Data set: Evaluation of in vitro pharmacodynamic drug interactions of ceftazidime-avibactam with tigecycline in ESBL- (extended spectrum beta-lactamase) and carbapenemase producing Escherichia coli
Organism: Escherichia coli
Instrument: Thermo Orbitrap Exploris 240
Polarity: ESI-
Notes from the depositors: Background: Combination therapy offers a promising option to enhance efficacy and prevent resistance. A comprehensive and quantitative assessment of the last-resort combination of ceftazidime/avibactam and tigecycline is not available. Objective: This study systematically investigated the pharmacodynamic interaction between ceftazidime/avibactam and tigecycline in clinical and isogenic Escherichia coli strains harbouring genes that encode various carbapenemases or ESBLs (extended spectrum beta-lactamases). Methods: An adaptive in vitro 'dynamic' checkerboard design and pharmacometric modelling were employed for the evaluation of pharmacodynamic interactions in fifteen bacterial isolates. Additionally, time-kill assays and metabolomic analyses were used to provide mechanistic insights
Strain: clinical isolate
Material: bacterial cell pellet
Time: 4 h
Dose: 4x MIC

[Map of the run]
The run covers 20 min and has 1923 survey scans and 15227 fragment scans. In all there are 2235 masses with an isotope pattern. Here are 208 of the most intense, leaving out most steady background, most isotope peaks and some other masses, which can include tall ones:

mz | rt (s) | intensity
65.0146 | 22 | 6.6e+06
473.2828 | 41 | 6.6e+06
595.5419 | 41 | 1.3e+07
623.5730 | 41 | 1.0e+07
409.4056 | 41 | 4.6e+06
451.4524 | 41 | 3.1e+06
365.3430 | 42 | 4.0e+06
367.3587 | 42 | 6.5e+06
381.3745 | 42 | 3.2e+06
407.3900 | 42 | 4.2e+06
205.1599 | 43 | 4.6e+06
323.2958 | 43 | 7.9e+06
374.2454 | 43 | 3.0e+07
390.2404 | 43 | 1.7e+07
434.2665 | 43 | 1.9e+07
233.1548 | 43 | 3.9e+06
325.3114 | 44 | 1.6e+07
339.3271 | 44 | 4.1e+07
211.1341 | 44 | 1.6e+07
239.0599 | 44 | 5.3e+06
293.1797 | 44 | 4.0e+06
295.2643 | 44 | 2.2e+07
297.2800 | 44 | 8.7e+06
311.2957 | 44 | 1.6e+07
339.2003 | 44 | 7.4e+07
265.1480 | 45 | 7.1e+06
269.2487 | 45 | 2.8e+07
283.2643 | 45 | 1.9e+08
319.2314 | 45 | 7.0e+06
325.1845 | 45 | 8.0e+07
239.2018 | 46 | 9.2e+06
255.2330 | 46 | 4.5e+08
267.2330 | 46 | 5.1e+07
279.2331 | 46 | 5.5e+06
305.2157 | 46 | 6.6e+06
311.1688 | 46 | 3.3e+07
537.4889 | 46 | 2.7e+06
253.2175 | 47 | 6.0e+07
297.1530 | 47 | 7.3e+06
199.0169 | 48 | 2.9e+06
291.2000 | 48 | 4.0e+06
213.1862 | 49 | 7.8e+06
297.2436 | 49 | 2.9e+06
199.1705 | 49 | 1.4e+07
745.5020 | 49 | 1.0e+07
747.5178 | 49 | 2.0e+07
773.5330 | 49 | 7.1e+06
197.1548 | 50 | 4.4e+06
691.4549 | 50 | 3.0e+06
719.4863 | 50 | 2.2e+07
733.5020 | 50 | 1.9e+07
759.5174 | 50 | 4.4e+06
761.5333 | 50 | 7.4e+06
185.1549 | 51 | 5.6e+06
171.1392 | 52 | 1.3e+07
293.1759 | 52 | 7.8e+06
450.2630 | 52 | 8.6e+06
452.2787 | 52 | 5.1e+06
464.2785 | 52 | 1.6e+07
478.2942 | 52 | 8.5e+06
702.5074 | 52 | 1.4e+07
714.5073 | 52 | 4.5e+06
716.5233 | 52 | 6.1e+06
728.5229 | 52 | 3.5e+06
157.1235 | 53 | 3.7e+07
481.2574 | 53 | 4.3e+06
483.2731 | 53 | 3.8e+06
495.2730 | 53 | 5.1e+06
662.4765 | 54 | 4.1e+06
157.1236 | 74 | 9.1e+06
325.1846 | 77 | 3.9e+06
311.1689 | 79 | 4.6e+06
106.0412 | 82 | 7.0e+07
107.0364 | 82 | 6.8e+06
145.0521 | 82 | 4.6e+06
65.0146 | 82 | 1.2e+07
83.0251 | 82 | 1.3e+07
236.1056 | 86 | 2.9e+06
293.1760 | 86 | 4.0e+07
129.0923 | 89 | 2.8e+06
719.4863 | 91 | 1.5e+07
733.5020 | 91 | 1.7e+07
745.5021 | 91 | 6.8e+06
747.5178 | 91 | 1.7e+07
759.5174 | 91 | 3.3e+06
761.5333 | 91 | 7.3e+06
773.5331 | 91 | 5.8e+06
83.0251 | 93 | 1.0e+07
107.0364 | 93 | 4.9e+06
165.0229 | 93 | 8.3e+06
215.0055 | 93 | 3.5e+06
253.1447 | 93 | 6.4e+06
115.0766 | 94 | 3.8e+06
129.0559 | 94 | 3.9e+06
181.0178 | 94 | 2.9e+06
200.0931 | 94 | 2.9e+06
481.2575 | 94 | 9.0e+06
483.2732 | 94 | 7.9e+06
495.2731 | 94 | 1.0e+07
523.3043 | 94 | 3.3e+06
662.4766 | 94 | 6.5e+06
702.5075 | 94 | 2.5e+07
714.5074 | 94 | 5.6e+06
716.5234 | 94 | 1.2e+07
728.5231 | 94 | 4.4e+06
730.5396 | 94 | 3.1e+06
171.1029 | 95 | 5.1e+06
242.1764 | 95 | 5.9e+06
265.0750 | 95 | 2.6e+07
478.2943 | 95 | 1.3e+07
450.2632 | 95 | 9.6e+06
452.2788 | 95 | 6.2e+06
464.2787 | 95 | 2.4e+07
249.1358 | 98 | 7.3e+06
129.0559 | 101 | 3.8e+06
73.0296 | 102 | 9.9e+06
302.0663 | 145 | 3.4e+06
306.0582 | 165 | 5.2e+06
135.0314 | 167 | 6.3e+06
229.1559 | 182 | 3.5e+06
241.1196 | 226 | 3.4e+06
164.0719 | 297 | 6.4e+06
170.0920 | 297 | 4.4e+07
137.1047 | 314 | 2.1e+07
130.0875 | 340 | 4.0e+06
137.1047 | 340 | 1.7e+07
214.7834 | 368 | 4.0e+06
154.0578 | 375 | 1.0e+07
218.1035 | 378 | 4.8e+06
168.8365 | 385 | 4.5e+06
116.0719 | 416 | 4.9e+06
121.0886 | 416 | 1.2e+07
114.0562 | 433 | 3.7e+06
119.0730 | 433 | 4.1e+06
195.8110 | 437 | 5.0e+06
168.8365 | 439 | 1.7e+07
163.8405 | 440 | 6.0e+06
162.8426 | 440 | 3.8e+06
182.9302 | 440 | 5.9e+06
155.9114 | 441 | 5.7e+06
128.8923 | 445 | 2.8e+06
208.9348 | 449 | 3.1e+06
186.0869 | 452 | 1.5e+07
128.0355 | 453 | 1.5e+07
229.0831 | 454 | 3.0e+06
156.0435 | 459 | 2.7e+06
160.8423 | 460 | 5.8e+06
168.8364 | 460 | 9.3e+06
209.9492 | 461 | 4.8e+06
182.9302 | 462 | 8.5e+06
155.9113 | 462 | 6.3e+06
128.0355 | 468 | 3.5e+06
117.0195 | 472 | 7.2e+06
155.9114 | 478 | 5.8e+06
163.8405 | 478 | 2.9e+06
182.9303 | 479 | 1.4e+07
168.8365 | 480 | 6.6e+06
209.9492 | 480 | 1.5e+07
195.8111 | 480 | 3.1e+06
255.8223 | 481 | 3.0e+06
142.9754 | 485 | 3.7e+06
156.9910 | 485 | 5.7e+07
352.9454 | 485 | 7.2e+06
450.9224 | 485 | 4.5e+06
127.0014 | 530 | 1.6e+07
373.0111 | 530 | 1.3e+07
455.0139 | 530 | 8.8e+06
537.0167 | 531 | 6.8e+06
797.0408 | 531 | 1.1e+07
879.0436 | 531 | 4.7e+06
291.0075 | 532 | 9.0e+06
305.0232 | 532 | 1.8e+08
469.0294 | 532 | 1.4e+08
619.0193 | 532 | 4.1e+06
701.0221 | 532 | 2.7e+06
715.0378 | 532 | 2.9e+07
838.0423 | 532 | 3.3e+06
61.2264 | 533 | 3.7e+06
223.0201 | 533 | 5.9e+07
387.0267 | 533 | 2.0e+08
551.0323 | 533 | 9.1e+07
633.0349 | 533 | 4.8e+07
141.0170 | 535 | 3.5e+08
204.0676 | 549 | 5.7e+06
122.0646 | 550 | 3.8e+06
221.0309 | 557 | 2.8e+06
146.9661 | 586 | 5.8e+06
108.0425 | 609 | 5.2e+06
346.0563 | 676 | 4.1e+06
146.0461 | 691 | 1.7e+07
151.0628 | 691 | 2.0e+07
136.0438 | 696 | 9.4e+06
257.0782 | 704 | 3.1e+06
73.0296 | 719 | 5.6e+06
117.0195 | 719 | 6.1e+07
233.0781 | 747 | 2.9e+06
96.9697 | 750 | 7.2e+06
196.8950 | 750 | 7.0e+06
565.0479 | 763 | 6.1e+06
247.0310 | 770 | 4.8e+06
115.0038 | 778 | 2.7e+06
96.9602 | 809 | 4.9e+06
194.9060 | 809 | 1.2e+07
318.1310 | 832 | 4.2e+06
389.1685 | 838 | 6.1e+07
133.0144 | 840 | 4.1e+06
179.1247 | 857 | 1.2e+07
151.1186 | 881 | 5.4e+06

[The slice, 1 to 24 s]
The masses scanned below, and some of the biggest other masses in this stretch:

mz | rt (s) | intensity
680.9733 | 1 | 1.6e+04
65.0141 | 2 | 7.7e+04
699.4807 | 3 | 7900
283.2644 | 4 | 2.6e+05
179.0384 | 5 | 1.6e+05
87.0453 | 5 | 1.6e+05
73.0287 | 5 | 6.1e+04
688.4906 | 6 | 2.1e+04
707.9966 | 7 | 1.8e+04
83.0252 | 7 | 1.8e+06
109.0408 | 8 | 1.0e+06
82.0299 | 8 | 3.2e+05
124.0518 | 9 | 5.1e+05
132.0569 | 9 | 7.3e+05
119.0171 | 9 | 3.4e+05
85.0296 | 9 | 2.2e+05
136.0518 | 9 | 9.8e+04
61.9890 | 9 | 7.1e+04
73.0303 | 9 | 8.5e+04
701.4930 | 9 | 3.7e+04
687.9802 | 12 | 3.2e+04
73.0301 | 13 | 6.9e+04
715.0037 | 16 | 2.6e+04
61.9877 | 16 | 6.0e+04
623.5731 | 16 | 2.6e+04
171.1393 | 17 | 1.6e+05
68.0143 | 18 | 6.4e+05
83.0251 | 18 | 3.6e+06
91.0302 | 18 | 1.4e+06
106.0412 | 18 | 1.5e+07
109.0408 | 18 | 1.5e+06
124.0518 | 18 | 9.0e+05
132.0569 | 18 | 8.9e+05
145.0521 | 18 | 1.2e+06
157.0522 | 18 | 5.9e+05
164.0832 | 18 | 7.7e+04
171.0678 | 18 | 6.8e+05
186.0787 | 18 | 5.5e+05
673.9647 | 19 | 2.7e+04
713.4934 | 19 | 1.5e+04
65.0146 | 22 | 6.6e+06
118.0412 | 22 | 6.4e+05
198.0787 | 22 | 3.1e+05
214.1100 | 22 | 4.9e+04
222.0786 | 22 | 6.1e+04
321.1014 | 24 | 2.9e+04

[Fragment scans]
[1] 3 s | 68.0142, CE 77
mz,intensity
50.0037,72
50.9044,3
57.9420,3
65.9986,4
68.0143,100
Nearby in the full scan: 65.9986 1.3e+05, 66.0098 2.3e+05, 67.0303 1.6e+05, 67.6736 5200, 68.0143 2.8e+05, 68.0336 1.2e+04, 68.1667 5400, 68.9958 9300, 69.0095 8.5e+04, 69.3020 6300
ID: Tentative composition C3H2NO-.
Peak formulas, by exact mass: 68.0143: precursor; 50.0037: C3N- loss of H2O
Chance of each structure for C3H3NO [M-H]-: Propiolamide, C#CC(N)=O 0.07; 2-aminocycloprop-2-en-1-one, Nc1cc1=O 0.04; none of these 0.89

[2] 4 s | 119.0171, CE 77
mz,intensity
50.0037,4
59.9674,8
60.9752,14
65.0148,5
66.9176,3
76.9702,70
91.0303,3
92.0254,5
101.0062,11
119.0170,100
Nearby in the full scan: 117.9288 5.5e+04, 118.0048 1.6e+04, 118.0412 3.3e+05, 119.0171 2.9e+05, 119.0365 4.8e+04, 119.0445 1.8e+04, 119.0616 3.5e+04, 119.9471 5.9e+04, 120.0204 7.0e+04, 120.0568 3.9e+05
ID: Precursor loses H2O to 101.0062, C3H6 to 76.9702.

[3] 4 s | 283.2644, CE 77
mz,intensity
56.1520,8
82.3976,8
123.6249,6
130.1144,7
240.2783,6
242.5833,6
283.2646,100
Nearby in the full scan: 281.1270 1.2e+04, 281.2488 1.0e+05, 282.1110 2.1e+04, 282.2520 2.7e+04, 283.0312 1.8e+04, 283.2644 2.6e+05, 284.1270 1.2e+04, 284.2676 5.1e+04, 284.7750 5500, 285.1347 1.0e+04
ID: The ion is C18H35O2-. This scan alone may not settle the call.

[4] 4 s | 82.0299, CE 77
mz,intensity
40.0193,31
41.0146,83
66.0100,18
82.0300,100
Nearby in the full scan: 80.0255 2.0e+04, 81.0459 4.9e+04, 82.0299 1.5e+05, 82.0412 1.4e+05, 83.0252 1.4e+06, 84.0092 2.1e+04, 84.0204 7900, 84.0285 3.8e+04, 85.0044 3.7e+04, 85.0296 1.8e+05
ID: The ion is C4H4NO-. Possibly formed in the source.

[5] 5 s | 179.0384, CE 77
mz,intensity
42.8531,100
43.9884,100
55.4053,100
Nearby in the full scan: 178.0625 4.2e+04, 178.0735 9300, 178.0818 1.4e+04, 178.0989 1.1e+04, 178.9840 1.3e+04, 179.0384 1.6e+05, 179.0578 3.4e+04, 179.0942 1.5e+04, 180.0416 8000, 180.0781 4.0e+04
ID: Tentative composition C6H11O4S-. This scan alone may not settle the call. Much of the strong signal is not assigned to this ion.

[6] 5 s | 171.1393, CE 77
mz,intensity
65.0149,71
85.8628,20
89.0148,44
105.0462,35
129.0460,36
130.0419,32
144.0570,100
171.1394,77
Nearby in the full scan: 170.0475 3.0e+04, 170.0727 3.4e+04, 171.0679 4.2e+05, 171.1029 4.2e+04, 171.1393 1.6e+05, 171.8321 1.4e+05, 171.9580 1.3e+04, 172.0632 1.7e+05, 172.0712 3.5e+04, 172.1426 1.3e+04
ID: Ion C10H19O2-, likely [M-H]- of C10H20O2; structure open. Much of the strong signal is not assigned to this ion. The spectrum may be mixed.

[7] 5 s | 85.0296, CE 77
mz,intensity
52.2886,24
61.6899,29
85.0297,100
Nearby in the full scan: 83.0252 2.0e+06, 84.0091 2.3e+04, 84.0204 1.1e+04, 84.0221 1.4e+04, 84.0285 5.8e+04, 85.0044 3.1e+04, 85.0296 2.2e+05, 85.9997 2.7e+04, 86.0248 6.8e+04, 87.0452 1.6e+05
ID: The ion is C4H5O2-. This scan alone may not settle the call.

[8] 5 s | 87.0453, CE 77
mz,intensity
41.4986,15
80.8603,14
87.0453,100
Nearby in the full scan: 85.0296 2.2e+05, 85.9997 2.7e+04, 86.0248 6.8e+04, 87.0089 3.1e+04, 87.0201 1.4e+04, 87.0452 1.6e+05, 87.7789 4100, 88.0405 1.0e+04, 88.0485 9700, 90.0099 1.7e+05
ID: Tentative composition C4H7O2-. This scan alone may not settle the call.

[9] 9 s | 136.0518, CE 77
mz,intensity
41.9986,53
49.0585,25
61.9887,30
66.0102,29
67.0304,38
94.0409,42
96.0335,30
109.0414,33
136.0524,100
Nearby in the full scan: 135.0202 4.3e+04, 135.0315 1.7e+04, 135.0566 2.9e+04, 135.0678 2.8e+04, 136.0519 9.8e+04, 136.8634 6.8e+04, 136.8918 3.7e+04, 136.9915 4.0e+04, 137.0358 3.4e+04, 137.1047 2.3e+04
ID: The ion is C6H6N3O-.
Peak formulas, by exact mass: 136.0524: precursor; 109.0414: C5H5N2O- loss of HCN; 96.0335: C4H4N2O-•; 94.0409: C4H4N3- loss of C2H2O; 67.0304: C3H3N2- loss of C3H3NO; 41.9986: CNO- loss of C5H6N2

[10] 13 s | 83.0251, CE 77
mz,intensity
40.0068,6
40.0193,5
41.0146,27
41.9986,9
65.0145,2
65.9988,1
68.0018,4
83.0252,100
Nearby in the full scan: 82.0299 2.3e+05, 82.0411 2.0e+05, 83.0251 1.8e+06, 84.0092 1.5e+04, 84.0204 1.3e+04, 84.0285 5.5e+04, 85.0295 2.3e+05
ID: Ion C3H3N2O-, likely [M-H]- of C3H4N2O; structure open.
Peak formulas, by exact mass: 83.0252: precursor; 68.0018: C2N2O-•; 65.9988: C3NO- loss of NH3; 65.0145: C3HN2- loss of H2O; 41.9986: CNO- loss of C2H3N; 40.0193: C2H2N- loss of HNCO
Chance of each structure for C3H4N2O [M-H]-: N-cyanoacetamide, CC(=O)NC#N 0.25; none of these 0.75

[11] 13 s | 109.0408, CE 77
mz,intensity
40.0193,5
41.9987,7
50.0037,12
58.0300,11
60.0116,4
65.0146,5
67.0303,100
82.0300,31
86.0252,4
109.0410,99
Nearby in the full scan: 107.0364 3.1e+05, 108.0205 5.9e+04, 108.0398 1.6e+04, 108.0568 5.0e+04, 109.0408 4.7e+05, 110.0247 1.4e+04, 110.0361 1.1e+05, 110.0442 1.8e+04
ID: Ion C5H5N2O-, likely [M-H]- of C5H6N2O; structure open.
Peak formulas, by exact mass: 109.0410: precursor; 82.0300: C4H4NO- loss of HCN; 67.0303: C3H3N2- loss of C2H2O; 65.0146: C3HN2- loss of C2H4O; 50.0037: C3N- loss of C2H5NO; 41.9987: CNO- loss of C4H5N; 40.0193: C2H2N- loss of C3H3NO
Chance of each structure for C5H6N2O [M-H]-: N-[(Z)-2-cyanoethenyl]acetamide, CC(=O)NC=CC#N 0.31; N-(1-cyanoethenyl)acetamide, C=C(C#N)NC(C)=O 0.08; none of these 0.61

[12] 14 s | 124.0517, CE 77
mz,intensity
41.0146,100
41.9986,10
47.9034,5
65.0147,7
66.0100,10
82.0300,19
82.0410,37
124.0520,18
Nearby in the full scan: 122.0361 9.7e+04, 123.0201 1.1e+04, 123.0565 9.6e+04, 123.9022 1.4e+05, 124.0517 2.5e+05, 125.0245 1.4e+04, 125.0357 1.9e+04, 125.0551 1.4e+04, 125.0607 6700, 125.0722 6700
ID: Ion C5H6N3O-, likely [M-H]- of C5H7N3O; structure open.
Peak formulas, by exact mass: 124.0520: precursor; 82.0410: C3H4N3- loss of C2H2O; 82.0300: C4H4NO- loss of CH2N2; 65.0147: C3HN2- loss of C2H5NO; 41.9986: CNO- loss of C4H6N2
Chance of each structure for C5H7N3O [M-H]-: CC1=NC(=N)NC(=O)C1 (in silico) 0.06; 6-amino-2-imino-3H-pyridin-4-ol, N=C1CC(O)=CC(N)=N1 0.04; none of these 0.90

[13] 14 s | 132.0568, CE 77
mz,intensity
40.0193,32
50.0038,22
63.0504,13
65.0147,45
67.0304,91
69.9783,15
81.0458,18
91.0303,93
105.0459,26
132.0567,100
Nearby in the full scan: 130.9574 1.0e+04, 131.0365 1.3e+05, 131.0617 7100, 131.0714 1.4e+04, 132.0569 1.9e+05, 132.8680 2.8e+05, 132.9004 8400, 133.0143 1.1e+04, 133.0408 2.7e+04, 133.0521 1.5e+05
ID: The ion is C7H6N3-.
Peak formulas, by exact mass: 132.0567: precursor; 105.0459: C6H5N2- loss of HCN; 91.0303: C5H3N2- loss of C2H3N; 67.0304: C3H3N2- loss of C4H3N; 65.0147: C3HN2- loss of C4H5N; 50.0038: C3N- loss of C4H6N2; 40.0193: C2H2N- loss of C5H4N2

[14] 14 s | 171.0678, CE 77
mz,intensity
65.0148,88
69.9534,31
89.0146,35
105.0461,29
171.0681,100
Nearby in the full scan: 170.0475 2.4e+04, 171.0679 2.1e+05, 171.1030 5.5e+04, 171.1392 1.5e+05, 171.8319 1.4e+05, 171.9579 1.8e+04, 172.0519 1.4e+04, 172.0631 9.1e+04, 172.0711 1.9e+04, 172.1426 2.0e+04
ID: The ion is C9H7N4-.
Peak formulas, by exact mass: 171.0681: precursor; 105.0461: C6H5N2- loss of C3H2N2; 65.0148: C3HN2-

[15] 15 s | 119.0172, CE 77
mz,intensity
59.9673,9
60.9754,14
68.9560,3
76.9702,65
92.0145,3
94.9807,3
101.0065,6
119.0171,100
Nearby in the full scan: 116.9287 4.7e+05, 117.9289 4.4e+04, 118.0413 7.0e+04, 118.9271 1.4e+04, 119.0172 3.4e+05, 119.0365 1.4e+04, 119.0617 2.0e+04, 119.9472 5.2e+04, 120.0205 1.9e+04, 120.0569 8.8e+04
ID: Tentative composition C4H7O2S-. Class: Sulfonyls.
Peak formulas, by exact mass: 119.0171: precursor; 101.0065: C4H5OS- loss of H2O; 76.9702: CHO2S- loss of C3H6; 60.9754: CHOS- loss of C3H6O

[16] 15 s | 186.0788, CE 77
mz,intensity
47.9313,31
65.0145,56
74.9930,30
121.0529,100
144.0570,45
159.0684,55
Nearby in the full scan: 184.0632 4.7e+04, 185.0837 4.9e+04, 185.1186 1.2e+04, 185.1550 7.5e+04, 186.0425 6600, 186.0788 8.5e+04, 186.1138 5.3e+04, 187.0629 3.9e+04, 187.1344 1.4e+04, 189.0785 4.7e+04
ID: Ion C9H8N5-, likely [M-H]- of C9H9N5; structure open.
Peak formulas, by exact mass: 159.0684: C8H7N4- loss of HCN; 144.0570: C8H6N3- loss of CH2N2; 121.0529: C5H5N4- loss of C4H3N; 65.0145: C3HN2-

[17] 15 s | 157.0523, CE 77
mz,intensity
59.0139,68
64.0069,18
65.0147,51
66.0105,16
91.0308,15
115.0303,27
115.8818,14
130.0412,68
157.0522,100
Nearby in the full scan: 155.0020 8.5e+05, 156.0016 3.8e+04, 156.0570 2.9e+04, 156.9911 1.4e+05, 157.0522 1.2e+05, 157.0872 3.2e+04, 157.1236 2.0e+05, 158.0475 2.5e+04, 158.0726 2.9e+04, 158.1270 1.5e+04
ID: Ion C8H5N4-, likely [M-H]- of C8H6N4; structure open.
Peak formulas, by exact mass: 157.0522: precursor; 130.0412: C7H4N3- loss of HCN; 91.0308: C5H3N2- loss of C3H2N2; 65.0147: C3HN2- loss of C5H4N2; 64.0069: C3N2-•
Chance of each structure for C8H6N4 [M-H]-: [3-(cyanoamino)phenyl]cyanamide, N#CNc1cccc(NC#N)c1 0.03; [2-(cyanoamino)phenyl]cyanamide, N#CNc1ccccc1NC#N 0.03; quinoxaline-2,3-diimine, N=C1N=c2ccccc2=NC1=N 0.03; [4-(cyanoamino)phenyl]cyanamide, N#CNc1ccc(NC#N)cc1 0.03; none of these 0.88

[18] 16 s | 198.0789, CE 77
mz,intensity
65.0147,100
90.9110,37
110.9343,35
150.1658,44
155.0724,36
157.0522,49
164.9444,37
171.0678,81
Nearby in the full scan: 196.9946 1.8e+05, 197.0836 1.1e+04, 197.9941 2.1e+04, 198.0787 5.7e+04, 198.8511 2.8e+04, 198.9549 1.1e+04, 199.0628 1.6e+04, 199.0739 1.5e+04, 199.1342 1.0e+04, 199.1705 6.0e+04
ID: The ion is C10H8N5-.
Peak formulas, by exact mass: 171.0678: C9H7N4- loss of HCN; 157.0522: C8H5N4- loss of C2H3N; 65.0147: C3HN2-
Chance of each structure for C10H9N5 [M-H]-: N-(1H-imidazol-2-yl)-3H-benzimidazol-5-amine, c1c[nH]c(Nc2ccc3nc[nH]c3c2)n1 0.14; N-(1H-pyrazol-5-yl)-1H-pyrrolo[2,3-b]pyridin-4-amine, c1cc(Nc2ccnc3[nH]ccc23)[nH]n1 0.03; none of these 0.83

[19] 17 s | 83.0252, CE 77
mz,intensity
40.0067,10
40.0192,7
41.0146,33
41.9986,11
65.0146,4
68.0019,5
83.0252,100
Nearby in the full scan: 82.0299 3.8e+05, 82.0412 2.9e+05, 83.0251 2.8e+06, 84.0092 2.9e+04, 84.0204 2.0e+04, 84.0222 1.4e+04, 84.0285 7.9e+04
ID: The ion is C3H3N2O-.
Peak formulas, by exact mass: 83.0252: precursor; 68.0019: C2N2O-•; 65.0146: C3HN2- loss of H2O; 41.9986: CNO- loss of C2H3N; 40.0192: C2H2N- loss of HNCO

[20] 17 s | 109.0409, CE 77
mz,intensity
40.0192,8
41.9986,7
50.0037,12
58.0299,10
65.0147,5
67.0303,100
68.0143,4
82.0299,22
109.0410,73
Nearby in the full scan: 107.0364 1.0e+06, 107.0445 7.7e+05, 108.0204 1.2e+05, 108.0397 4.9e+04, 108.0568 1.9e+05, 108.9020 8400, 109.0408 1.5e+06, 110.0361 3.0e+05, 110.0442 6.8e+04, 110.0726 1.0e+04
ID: Ion C5H5N2O-, likely [M-H]- of C5H6N2O; structure open.
Peak formulas, by exact mass: 109.0410: precursor; 82.0299: C4H4NO- loss of HCN; 67.0303: C3H3N2- loss of C2H2O; 65.0147: C3HN2- loss of C2H4O; 50.0037: C3N- loss of C2H5NO; 41.9986: CNO- loss of C4H5N; 40.0192: C2H2N- loss of C3H3NO
Chance of each structure for C5H6N2O [M-H]-: N-[(Z)-2-cyanoethenyl]acetamide, CC(=O)NC=CC#N 0.31; N-(1-cyanoethenyl)acetamide, C=C(C#N)NC(C)=O 0.08; none of these 0.61

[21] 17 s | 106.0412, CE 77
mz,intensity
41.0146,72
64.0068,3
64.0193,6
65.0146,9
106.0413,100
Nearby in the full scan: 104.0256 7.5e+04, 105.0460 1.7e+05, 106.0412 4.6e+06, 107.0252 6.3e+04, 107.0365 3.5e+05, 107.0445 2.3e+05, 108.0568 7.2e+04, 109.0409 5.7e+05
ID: Ion C5H4N3-, likely [M-H]- of C5H5N3; structure open.
Peak formulas, by exact mass: 106.0413: precursor; 65.0146: C3HN2- loss of C2H3N; 64.0193: C4H2N- loss of CH2N2
Chance of each structure for C5H5N3 [M-H]-: 5-ethynyl-1H-imidazol-2-amine, C#Cc1cnc(N)[nH]1 0.06; CC(CC#N)=NC#N (in silico) 0.04; none of these 0.90

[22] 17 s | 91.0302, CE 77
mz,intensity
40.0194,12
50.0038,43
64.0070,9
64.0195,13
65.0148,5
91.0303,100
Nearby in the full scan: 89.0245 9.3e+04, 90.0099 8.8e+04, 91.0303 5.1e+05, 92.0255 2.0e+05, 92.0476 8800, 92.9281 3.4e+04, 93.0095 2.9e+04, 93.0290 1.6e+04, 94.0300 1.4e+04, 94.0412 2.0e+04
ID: The ion is C5H3N2-.
Peak formulas, by exact mass: 91.0303: precursor; 65.0148: C3HN2- loss of C2H2; 64.0195: C4H2N- loss of HCN; 64.0070: C3N2-•; 50.0038: C3N- loss of C2H3N

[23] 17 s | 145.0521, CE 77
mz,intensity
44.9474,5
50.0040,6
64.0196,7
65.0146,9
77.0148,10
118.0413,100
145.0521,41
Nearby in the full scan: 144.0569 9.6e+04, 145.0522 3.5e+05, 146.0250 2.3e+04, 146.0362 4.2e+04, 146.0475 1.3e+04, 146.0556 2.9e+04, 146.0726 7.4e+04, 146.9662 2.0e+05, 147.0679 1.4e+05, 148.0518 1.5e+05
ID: Ion C7H5N4-, likely [M-H]- of C7H6N4; structure open.
Peak formulas, by exact mass: 145.0521: precursor; 118.0413: C6H4N3- loss of HCN; 77.0148: C4HN2- loss of C3H4N2; 65.0146: C3HN2- loss of C4H4N2; 64.0196: C4H2N- loss of C3H3N3; 50.0040: C3N- loss of C4H5N3

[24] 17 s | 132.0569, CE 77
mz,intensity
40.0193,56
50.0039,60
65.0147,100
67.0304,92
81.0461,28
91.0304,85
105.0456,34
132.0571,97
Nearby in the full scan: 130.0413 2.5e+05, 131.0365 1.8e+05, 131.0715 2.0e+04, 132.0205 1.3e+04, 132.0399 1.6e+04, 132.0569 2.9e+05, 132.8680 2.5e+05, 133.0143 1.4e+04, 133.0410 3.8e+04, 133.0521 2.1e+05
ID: The ion is C7H6N3-.
Peak formulas, by exact mass: 132.0571: precursor; 105.0456: C6H5N2- loss of HCN; 91.0304: C5H3N2- loss of C2H3N; 67.0304: C3H3N2- loss of C4H3N; 65.0147: C3HN2- loss of C4H5N; 50.0039: C3N- loss of C4H6N2; 40.0193: C2H2N- loss of C5H4N2

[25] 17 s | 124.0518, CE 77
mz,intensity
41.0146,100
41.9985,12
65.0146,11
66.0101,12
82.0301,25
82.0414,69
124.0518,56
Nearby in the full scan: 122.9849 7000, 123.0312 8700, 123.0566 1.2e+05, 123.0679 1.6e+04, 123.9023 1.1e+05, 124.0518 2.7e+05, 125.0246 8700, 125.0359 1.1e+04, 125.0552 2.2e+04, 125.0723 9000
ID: The ion is C5H6N3O-.
Peak formulas, by exact mass: 124.0518: precursor; 82.0414: C3H4N3- loss of C2H2O; 82.0301: C4H4NO- loss of CH2N2; 65.0146: C3HN2- loss of C2H5NO; 41.9985: CNO- loss of C4H6N2

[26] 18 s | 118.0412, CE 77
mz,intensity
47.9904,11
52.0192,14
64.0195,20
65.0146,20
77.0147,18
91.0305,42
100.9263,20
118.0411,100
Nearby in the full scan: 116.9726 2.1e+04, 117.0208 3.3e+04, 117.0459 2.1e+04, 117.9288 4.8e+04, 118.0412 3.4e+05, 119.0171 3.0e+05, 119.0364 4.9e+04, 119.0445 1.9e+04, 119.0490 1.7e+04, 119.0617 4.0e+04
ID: Ion C6H4N3-, likely [M-H]- of C6H5N3; structure open.
Peak formulas, by exact mass: 118.0411: precursor; 91.0305: C5H3N2- loss of HCN; 77.0147: C4HN2- loss of C2H3N; 65.0146: C3HN2- loss of C3H3N; 64.0195: C4H2N- loss of C2H2N2; 52.0192: C3H2N- loss of C3H2N2
Chance of each structure for C6H5N3 [M-H]-: 5H-pyrrolo[2,3-b]pyrazine, c1cnc2[nH]ccc2n1 0.07; propane-1,1,3-tricarbonitrile, N#CCCC(C#N)C#N 0.05; Pyrazolopyrimidine, c1cnc2ccnn2c1 0.03; none of these 0.85

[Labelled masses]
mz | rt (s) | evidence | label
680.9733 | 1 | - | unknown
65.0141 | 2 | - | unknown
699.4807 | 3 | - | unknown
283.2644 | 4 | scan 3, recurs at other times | probably C18H35O2- (perhaps background, or a peak's tail)
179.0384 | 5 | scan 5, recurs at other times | tentatively C6H11O4S- (the spectrum may be mixed) (perhaps background, or a peak's tail)
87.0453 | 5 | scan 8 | tentatively C4H7O2-
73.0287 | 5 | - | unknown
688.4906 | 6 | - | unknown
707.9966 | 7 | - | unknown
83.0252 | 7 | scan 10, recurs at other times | probably C3H4N2O [M-H]- (perhaps background, or a peak's tail)
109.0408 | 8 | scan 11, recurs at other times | probably C5H6N2O [M-H]- (perhaps background, or a peak's tail)
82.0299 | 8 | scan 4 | probably C4H4NO-
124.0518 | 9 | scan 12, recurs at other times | probably C5H7N3O [M-H]- (perhaps background, or a peak's tail)
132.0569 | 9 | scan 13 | C7H6N3-
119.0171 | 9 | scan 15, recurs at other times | tentatively C4H7O2S- (perhaps background, or a peak's tail)
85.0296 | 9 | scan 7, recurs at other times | probably C4H5O2- (perhaps background, or a peak's tail)
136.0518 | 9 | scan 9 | C6H6N3O-
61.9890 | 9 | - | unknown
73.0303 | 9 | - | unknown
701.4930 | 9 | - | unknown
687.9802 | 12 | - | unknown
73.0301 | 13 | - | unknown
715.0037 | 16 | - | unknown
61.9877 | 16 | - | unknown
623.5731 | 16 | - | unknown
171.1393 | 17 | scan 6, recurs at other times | probably C10H20O2 [M-H]- (the spectrum may be mixed) (perhaps background, or a peak's tail)
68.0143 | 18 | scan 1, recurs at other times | tentatively C3H2NO- (perhaps background, or a peak's tail)
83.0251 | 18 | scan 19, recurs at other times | C3H3N2O- (perhaps background, or a peak's tail)
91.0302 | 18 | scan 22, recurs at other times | C5H3N2- (perhaps background, or a peak's tail)
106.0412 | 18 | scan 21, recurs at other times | probably C5H5N3 [M-H]- (perhaps background, or a peak's tail)
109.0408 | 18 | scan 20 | probably C5H6N2O [M-H]-
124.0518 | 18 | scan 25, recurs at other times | C5H6N3O- (perhaps background, or a peak's tail)
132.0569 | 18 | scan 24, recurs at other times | C7H6N3- (perhaps background, or a peak's tail)
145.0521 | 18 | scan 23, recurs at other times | probably C7H6N4 [M-H]- (perhaps background, or a peak's tail)
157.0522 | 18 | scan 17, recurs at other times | probably C8H6N4 [M-H]- (perhaps background, or a peak's tail)
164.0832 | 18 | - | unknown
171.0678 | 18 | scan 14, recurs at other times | C9H7N4- (perhaps background, or a peak's tail)
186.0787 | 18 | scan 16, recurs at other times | probably C9H9N5 [M-H]- (perhaps background, or a peak's tail)
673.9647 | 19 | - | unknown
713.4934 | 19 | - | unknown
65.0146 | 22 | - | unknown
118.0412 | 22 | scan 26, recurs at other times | probably C6H5N3 [M-H]- (perhaps background, or a peak's tail)
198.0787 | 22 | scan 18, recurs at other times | C10H8N5- (perhaps background, or a peak's tail)
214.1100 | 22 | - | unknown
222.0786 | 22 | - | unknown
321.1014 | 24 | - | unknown